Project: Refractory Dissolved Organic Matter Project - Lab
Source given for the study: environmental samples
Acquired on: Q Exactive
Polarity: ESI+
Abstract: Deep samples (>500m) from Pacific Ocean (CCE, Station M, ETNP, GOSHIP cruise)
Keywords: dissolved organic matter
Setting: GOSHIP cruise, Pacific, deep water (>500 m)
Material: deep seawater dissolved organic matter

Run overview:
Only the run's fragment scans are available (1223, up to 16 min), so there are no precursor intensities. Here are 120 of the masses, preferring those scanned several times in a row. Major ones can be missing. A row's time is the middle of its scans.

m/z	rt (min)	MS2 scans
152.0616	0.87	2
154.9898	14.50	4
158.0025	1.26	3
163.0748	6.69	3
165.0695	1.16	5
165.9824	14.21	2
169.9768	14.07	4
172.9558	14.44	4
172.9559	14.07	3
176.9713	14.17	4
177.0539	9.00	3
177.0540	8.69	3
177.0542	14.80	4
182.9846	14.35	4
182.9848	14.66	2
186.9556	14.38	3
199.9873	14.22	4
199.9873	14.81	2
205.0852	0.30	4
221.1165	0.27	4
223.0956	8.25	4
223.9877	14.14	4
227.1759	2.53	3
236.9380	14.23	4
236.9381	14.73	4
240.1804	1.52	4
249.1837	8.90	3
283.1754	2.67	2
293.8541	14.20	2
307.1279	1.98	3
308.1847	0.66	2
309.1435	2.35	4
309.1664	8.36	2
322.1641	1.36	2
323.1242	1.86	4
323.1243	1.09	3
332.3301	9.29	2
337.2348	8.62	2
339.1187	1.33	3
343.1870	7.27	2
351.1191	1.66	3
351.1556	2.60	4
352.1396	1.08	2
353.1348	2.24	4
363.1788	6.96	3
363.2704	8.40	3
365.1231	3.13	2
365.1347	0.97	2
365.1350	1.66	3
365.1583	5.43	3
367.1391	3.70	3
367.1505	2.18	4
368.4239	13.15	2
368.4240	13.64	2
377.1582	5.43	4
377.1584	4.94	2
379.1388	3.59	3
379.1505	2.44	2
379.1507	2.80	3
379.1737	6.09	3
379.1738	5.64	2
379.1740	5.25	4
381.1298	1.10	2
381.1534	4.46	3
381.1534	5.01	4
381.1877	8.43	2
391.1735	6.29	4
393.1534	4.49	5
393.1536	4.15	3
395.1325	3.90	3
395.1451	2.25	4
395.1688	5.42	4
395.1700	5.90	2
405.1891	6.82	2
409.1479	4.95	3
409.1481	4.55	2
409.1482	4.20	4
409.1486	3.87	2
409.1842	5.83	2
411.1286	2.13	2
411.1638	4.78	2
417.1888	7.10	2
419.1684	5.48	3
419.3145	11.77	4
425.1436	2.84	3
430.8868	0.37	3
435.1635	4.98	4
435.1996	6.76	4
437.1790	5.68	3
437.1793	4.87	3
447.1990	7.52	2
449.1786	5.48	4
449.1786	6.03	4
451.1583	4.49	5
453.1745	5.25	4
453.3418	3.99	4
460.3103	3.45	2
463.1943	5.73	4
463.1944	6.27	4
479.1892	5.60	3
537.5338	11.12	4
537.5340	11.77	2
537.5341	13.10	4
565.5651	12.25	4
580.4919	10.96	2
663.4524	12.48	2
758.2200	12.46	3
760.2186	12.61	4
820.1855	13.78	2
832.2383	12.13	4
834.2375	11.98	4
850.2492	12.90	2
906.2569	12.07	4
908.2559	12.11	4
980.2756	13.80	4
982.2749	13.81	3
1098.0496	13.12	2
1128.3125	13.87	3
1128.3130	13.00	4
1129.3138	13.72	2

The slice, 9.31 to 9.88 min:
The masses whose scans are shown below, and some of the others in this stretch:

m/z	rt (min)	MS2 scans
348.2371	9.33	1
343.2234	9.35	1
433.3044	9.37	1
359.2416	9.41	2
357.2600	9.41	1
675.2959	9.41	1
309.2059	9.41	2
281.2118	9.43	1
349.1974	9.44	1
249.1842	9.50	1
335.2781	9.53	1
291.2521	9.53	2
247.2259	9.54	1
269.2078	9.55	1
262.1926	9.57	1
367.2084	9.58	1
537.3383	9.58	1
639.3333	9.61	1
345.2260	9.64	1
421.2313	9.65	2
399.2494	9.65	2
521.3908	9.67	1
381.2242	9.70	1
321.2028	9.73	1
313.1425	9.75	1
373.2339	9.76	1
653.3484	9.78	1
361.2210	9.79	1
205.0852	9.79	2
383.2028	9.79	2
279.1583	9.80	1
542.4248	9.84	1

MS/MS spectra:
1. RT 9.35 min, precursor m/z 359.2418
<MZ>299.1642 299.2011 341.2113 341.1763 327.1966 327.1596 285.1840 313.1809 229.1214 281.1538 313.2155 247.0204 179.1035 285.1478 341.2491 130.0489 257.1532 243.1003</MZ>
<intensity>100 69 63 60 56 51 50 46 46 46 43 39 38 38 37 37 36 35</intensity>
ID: By mass alone: 130.0489 C5H8NO3+. No confident formula. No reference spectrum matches.

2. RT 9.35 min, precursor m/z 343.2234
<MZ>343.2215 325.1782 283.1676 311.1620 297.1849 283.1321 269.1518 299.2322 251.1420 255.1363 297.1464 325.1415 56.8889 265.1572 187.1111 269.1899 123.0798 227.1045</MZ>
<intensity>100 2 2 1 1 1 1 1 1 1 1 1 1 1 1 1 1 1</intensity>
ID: Losses from the precursor: CO2 to 299.2322. By mass alone: 123.0798 C8H11O+. No confident formula. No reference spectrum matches.

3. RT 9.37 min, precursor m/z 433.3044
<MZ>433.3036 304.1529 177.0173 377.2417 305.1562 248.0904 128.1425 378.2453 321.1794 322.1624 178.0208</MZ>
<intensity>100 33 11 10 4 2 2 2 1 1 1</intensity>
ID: Ion C25H41N2O4+, likely [M+H]+ of C25H40N2O4; structure open. Confidence 0.81.
Candidates for C25H40N2O4 [M+H]+, with the chance of each:
CCCCN(CCCC)C(=O)c1cc(C(=O)O)cc(C(=O)N(CCCC)CCCC)c1 (in silico) (0.16)
none of these (0.84)
Assigned peaks:
433.3036: precursor
377.2417: C21H33N2O4+ loss of C4H8
321.1794: C17H25N2O4+ loss of C8H16
304.1529: C17H22NO4+ loss of C8H19N
248.0904: C13H14NO4+ loss of C12H27N
177.0173: C9H5O4+
128.1425: C8H18N+

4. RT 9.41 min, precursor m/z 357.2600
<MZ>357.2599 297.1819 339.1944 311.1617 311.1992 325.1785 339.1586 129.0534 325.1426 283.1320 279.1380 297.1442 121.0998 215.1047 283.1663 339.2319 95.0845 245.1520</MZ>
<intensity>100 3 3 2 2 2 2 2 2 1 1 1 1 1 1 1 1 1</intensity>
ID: Ion formula C18H38NaO5+; adduct and structure open. This ion alone may not settle the call.

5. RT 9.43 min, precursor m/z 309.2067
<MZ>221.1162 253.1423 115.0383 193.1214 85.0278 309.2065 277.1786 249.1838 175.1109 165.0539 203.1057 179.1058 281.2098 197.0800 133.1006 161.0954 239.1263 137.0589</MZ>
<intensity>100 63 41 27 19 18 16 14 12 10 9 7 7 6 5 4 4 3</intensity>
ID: Ion C18H29O4+, likely [M+H]+ of C18H28O4; structure open. Confidence 0.93.
Assigned peaks:
309.2065: precursor
281.2098: C17H29O3+ loss of CO
277.1786: C17H25O3+ loss of CH4O
253.1423: C14H21O4+ loss of C4H8
249.1838: C16H25O2+ loss of C2H4O2
221.1162: C13H17O3+ loss of C5H12O
197.0800: C10H13O4+ loss of C8H16
193.1214: C12H17O2+ loss of C6H12O2
179.1058: C11H15O2+ loss of C7H14O2
175.1109: C12H15O+ loss of C6H14O3
165.0539: C9H9O3+ loss of C9H20O
161.0954: C11H13O+ loss of C7H16O3
133.1006: C10H13+ loss of C8H16O4
115.0383: C5H7O3+ loss of C13H22O
85.0278: C4H5O2+

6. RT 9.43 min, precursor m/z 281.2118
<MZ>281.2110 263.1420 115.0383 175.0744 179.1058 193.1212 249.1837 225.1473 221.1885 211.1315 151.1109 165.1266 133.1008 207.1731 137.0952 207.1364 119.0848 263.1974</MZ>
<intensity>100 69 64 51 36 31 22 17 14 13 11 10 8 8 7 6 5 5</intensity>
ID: Ion formula C17H29O3+; adduct and structure open. Confidence 0.96.
Assigned peaks:
281.2110: precursor
249.1837: C16H25O2+ loss of CH4O
225.1473: C13H21O3+ loss of C4H8
221.1885: C15H25O+ loss of C2H4O2
211.1315: C12H19O3+ loss of C5H10
207.1731: C14H23O+ loss of C3H6O2
207.1364: C13H19O2+ loss of C4H10O
193.1212: C12H17O2+ loss of C5H12O
179.1058: C11H15O2+ loss of C6H14O
165.1266: C11H17O+ loss of C6H12O2
151.1109: C10H15O+ loss of C7H14O2
137.0952: C9H13O+ loss of C8H16O2
133.1008: C10H13+ loss of C7H16O3
119.0848: C9H11+ loss of C8H18O3
115.0383: C5H7O3+ loss of C12H22

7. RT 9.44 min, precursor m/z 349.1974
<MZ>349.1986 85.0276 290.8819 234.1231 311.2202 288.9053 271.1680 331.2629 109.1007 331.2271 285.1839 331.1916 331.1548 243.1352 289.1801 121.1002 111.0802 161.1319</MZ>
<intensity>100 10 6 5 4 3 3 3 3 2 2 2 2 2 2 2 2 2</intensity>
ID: Best ion formula, uncertain: C18H30NaO5+. This ion alone may not settle the call.

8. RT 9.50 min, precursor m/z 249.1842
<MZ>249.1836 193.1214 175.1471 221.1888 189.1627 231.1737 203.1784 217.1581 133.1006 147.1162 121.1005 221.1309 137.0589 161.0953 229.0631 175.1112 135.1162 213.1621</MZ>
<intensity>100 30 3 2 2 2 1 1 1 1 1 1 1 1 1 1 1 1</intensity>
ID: Best ion formula, uncertain: C16H25O2+. This scan alone may not settle the call. Confidence 0.90.
Assigned peaks:
249.1836: precursor
231.1737: C16H23O+ loss of H2O
221.1888: C15H25O+ loss of CO
217.1581: C15H21O+ loss of CH4O
203.1784: C15H23+ loss of CH2O2
193.1214: C12H17O2+ loss of C4H8
189.1627: C14H21+ loss of C2H4O2
175.1471: C13H19+ loss of C3H6O2
133.1006: C10H13+ loss of C6H12O2

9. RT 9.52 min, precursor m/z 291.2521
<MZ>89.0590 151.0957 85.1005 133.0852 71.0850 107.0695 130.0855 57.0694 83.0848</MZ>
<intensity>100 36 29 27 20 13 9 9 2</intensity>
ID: Ion C16H35O4+, likely [M+H]+ of C16H34O4; structure open. Confidence 0.98. Likely class: Organooxygen compounds.
Assigned peaks:
151.0957: C6H15O4+ loss of C10H20
107.0695: C4H11O3+ loss of C12H24O
85.1005: C6H13+
71.0850: C5H11+
57.0694: C4H9+

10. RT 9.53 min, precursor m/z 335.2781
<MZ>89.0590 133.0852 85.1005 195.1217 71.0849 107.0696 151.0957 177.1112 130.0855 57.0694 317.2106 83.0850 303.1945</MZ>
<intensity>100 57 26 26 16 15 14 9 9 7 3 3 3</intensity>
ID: Ion C18H39O5+, likely [M+H]+ of C18H38O5; structure open. Confidence 0.97.
Assigned peaks:
195.1217: C8H19O5+ loss of C10H20
151.0957: C6H15O4+ loss of C12H24O
107.0696: C4H11O3+
85.1005: C6H13+
71.0849: C5H11+
57.0694: C4H9+

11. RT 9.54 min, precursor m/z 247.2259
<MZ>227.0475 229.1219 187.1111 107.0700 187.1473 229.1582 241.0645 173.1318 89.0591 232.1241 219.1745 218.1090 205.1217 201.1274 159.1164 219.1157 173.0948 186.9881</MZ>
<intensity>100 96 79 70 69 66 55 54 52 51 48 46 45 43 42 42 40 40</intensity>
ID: Ion formula C14H31O3+; adduct and structure open. This scan alone may not settle the call.

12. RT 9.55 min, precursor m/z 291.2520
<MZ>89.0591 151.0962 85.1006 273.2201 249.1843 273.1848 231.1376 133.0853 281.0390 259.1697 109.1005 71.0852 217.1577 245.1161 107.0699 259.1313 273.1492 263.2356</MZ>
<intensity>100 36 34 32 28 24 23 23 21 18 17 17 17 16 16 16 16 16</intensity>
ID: Best ion formula, uncertain: C16H35O4+.

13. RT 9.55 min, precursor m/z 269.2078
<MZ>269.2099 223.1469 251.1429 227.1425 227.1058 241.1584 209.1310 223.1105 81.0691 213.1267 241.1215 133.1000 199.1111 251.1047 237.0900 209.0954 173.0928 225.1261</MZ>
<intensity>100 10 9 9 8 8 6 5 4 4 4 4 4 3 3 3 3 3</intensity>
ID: No confident formula. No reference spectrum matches.

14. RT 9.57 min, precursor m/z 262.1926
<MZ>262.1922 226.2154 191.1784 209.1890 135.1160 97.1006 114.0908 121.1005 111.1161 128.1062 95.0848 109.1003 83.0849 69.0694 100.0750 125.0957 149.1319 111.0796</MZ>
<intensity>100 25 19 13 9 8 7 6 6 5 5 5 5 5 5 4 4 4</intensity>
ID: Losses from the precursor: HCl to 226.2154. By mass alone: 149.1319 C11H17+, 128.1062 C7H14NO+, 125.0957 C8H13O+, 121.1005 C9H13+, 114.0908 C6H12NO+, 111.1161 C8H15+, 111.0796 C7H11O+, 100.0750 C5H10NO+, 97.1006 C7H13+, 95.0848 C7H11+, 83.0849 C6H11+, 69.0694 C5H9+. No confident formula. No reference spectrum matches.

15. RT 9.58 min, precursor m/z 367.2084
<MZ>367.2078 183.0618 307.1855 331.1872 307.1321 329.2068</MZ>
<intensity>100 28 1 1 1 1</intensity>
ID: Ion C18H32NaO6+, likely [M+Na]+ of C18H32O6; structure open. Confidence 0.99.
Assigned peaks:
367.2078: precursor
307.1855: C16H28NaO4+ loss of C2H4O2
183.0618: C7H12NaO4+ loss of C11H20O2

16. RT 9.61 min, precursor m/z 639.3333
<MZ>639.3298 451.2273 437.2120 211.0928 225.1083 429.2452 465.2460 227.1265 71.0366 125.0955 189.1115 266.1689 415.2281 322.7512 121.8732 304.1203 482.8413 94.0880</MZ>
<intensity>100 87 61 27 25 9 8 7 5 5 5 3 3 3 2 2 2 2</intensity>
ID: Ion C31H52NaO12+, likely [M+Na]+ of C31H52O12; structure open. Confidence 0.98. Likely class: Glycerolipids.
Assigned peaks:
639.3298: precursor
465.2460: C25H37O8+
451.2273: C22H36NaO8+ loss of C9H16O4
437.2120: C21H34NaO8+
227.1265: C12H19O4+
225.1083: C10H18NaO4+
211.0928: C9H16NaO4+
189.1115: C9H17O4+
125.0955: C8H13O+

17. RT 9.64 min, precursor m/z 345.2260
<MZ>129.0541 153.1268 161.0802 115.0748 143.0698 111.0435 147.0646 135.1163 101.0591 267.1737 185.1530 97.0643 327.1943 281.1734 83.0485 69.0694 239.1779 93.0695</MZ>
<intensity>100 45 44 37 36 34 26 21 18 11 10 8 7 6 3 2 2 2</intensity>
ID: Appears at about the same time as scan 15, and the two masses fit one molecule, C18H32O6, as [M+Na]+ there and [M+H]+ here. That would make the ion C18H33O6+.
Assigned peaks:
281.1734: C16H25O4+
185.1530: C11H21O2+ loss of C7H12O4
161.0802: C7H13O4+ loss of C11H20O2
153.1268: C10H17O+ loss of C8H16O5
147.0646: C6H11O4+ loss of C12H22O2
143.0698: C7H11O3+
135.1163: C10H15+
129.0541: C6H9O3+
115.0748: C6H11O2+
111.0435: C6H7O2+
101.0591: C5H9O2+
97.0643: C6H9O+

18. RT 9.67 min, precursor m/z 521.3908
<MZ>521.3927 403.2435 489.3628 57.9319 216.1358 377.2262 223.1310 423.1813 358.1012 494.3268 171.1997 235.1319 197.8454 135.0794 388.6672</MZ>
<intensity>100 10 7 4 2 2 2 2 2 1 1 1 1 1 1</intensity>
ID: Losses from the precursor: CH4O to 489.3628. By mass alone: 135.0794 C9H11O+. No confident formula. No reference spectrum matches.

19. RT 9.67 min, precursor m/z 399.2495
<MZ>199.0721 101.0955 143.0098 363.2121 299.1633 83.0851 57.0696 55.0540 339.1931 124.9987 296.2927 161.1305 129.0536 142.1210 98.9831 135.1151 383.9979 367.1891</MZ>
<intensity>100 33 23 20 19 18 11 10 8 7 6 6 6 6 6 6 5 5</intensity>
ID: [M+H]+ of C18H39O7P: Tri(butoxyethyl)phosphate, CCCCOCCOP(=O)(OCCOCCCC)OCCOCCCC. Confidence 0.92. Likely class: Organic phosphoric acids and derivatives.
Candidates for C18H39O7P [M+H]+, with the chance of each:
Tri(butoxyethyl)phosphate, CCCCOCCOP(=O)(OCCOCCCC)OCCOCCCC (0.92)
none of these (0.08)
Assigned peaks:
199.0721: C6H16O5P+
143.0098: C2H8O5P+
129.0536: C6H9O3+
124.9987: C2H6O4P+
101.0955: C6H13O+
98.9831: H4O4P+
83.0851: C6H11+
57.0696: C4H9+
55.0540: C4H7+

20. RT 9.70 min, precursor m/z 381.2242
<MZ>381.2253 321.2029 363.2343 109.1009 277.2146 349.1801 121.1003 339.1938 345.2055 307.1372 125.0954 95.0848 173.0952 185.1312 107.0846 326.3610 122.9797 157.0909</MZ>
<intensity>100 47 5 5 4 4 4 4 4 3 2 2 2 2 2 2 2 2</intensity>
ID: Losses from the precursor: C2H4O2 to 321.2029. By mass alone: 121.1003 C9H13+, 109.1009 C8H13+. No confident formula. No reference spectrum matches.

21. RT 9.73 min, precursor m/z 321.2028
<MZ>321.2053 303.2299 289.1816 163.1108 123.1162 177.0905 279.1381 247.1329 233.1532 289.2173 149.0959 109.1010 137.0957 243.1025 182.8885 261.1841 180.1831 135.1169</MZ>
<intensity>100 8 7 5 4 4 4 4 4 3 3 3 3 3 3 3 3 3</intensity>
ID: Losses from the precursor: C2H8NO4P to 180.1831. By mass alone: 137.0957 C9H13O+, 123.1162 C9H15+, 109.1010 C8H13+. No confident formula. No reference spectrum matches.

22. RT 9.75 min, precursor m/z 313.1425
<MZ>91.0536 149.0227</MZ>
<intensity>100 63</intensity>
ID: Likely Benzyl butyl phthalate, CCCCOC(=O)c1ccccc1C(=O)OCc1ccccc1 or a close isomer (C19H20O4, [M+H]+). Confidence 0.81.
Assigned peaks:
149.0227: C8H5O3+ loss of C11H16O
91.0536: C7H7+

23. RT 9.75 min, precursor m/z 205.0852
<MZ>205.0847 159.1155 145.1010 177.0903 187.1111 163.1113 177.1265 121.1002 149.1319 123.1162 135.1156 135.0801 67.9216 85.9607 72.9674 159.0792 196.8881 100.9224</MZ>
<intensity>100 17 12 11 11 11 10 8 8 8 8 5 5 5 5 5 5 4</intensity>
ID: Best ion formula, uncertain: C12H13O3+. Possibly formed in the source.

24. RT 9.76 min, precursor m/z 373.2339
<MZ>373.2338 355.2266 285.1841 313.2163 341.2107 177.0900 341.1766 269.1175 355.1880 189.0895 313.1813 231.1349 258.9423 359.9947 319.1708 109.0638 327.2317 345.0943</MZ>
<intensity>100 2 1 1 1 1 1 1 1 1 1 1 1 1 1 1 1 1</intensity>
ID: Ion C21H34NaO4+, likely [M+Na]+ of C21H34O4; structure open.

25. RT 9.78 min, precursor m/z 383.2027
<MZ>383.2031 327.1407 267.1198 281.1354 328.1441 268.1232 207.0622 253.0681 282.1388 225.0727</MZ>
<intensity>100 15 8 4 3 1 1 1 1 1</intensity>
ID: Likely Tributyl citrate, CCCCOC(=O)CC(O)(CC(=O)OCCCC)C(=O)OCCCC (C18H32O7, [M+Na]+). Confidence 0.86. Likely class: Carboxylic acids and derivatives.
Candidates for C18H32O7 [M+Na]+, with the chance of each:
Tributyl citrate, CCCCOC(=O)CC(O)(CC(=O)OCCCC)C(=O)OCCCC (0.86)
tris(2-methylpropyl) 2-hydroxypropane-1,2,3-tricarboxylate, CC(C)COC(=O)CC(O)(CC(=O)OCC(C)C)C(=O)OCC(C)C (0.06)
none of these (0.08)
Assigned peaks:
383.2031: precursor
327.1407: C14H24NaO7+ loss of C4H8
281.1354: C13H22NaO5+ loss of C5H10O2
267.1198: C12H20NaO5+ loss of C6H12O2
207.0622: C9H12NaO4+ loss of C9H20O3

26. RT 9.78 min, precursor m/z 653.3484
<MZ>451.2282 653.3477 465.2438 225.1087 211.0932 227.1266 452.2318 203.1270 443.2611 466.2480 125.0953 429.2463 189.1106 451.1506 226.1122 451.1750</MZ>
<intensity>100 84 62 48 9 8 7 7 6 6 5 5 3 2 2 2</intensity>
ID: Ion C32H54NaO12+, likely [M+Na]+ of C32H54O12; structure open. Confidence 0.99.
Assigned peaks:
653.3477: precursor
465.2438: C23H38NaO8+ loss of C9H16O4
451.2282: C22H36NaO8+
443.2611: C23H39O8+
429.2463: C22H37O8+
227.1266: C12H19O4+
225.1087: C10H18NaO4+
211.0932: C9H16NaO4+
203.1270: C10H19O4+
125.0953: C8H13O+

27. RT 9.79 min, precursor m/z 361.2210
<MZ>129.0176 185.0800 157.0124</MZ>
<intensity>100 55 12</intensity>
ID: Appears at about the same time as scan 25, and together they fit one molecule, C18H32O7, as [M+Na]+ there and [M+H]+ here. [M+H]+ of Tributyl citrate (C18H32O7); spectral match. CCCCOC(=O)CC(O)(CC(=O)OCCCC)C(=O)OCCCC A positional isomer or stereoisomer could give the same spectrum.
Assigned peaks:
185.0800: C9H13O4+ loss of C9H20O3
157.0124: C6H5O5+
129.0176: C5H5O4+

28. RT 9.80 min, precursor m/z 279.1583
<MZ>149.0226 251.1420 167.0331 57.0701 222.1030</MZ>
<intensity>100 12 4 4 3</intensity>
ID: Tentatively Dibutyl phthalate, CCCCOC(=O)c1ccccc1C(=O)OCCCC or a related isomer (C16H22O4, [M+H]+). Confidence 0.50. Likely class: Benzene and substituted derivatives.
Assigned peaks:
167.0331: C8H7O4+ loss of C8H16
149.0226: C8H5O3+ loss of C8H18O

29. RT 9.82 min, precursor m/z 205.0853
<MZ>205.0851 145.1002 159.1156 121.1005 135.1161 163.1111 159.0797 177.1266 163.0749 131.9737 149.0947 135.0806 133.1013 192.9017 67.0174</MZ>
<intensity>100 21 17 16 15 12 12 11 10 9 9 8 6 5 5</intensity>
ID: Ion formula C12H13O3+; adduct and structure open. Possibly formed in the source. Confidence 0.94.
Assigned peaks:
205.0851: precursor
163.0749: C10H11O2+ loss of C2H2O
159.0797: C11H11O+ loss of CH2O2
149.0947: C10H13O+ loss of C2O2
135.0806: C9H11O+ loss of C3H2O2
133.1013: C10H13+ loss of C2O3
121.1005: C9H13+ loss of C3O3
67.0174: C4H3O+ loss of C8H10O2

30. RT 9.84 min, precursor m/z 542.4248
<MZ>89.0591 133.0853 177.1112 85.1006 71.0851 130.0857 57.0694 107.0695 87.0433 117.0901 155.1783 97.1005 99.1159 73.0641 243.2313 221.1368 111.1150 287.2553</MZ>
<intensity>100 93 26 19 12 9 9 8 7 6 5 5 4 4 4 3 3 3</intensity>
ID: Ion formula C27H60NO9+; adduct and structure open. Confidence 1.00. Likely class: Organooxygen compounds.
Assigned peaks:
177.1112: C8H17O4+
155.1783: C11H23+
133.0853: C6H13O3+
117.0901: C6H13O2+
107.0695: C4H11O3+
97.1005: C7H13+
89.0591: C4H9O2+
87.0433: C4H7O2+
85.1006: C6H13+
71.0851: C5H11+
57.0694: C4H9+

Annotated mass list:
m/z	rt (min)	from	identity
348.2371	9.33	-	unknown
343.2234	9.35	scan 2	unknown
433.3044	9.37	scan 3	probably C25H40N2O4 [M+H]+
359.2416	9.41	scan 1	unknown
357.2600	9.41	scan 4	probably C18H38NaO5+
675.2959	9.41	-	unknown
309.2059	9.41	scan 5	probably C18H28O4 [M+H]+
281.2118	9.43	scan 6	C17H29O3+
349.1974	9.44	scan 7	tentatively C18H30NaO5+
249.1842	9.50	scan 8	tentatively C16H25O2+
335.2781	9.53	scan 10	probably C18H38O5 [M+H]+
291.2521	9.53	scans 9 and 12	probably C16H34O4 [M+H]+
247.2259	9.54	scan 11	probably C14H31O3+
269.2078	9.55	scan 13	unknown
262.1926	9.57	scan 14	unknown
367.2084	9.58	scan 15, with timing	probably [M+Na]+ of the molecule that gives 345.2260 (C18H32O6)
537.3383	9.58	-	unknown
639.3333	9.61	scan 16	probably C31H52O12 [M+Na]+
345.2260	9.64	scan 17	probably C18H32O6 [M+H]+
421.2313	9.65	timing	probably [M+Na]+ of the molecule that gives 399.2494 (Tri(butoxyethyl)phosphate), usually a lab contaminant
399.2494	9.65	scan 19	Tri(butoxyethyl)phosphate, C18H39O7P [M+H]+, usually a lab contaminant
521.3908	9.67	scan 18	unknown
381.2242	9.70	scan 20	unknown
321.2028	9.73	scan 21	unknown
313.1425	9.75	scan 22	likely Benzyl butyl phthalate or an isomer, C19H20O4 [M+H]+, usually a lab contaminant
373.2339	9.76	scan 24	probably C21H34O4 [M+Na]+
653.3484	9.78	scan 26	probably C32H54O12 [M+Na]+
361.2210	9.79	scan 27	putatively Tributyl citrate, C18H32O7 [M+H]+, usually a lab contaminant
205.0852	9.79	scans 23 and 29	tentatively C12H13O3+
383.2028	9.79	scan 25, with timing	probably [M+Na]+ of the molecule that gives 361.2210 (putatively Tributyl citrate), usually a lab contaminant
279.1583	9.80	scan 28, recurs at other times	tentatively Dibutyl phthalate or an isomer, C16H22O4 [M+H]+, usually a lab contaminant (perhaps background, or a peak's tail)
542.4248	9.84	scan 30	C27H60NO9+

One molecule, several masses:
- At 9.64 min, 2 masses probably come from one molecule, C18H32O6: 345.2260 [M+H]+ and 367.2084 [M+Na]+.
- At 9.65 min, 2 masses probably come from one molecule, Tri(butoxyethyl)phosphate (C18H39O7P), usually a lab contaminant: 399.2494 [M+H]+ and 421.2313 [M+Na]+.
- At 9.79 min, 2 masses probably come from one molecule, putatively Tributyl citrate (C18H32O7), usually a lab contaminant: 361.2210 [M+H]+ and 383.2028 [M+Na]+.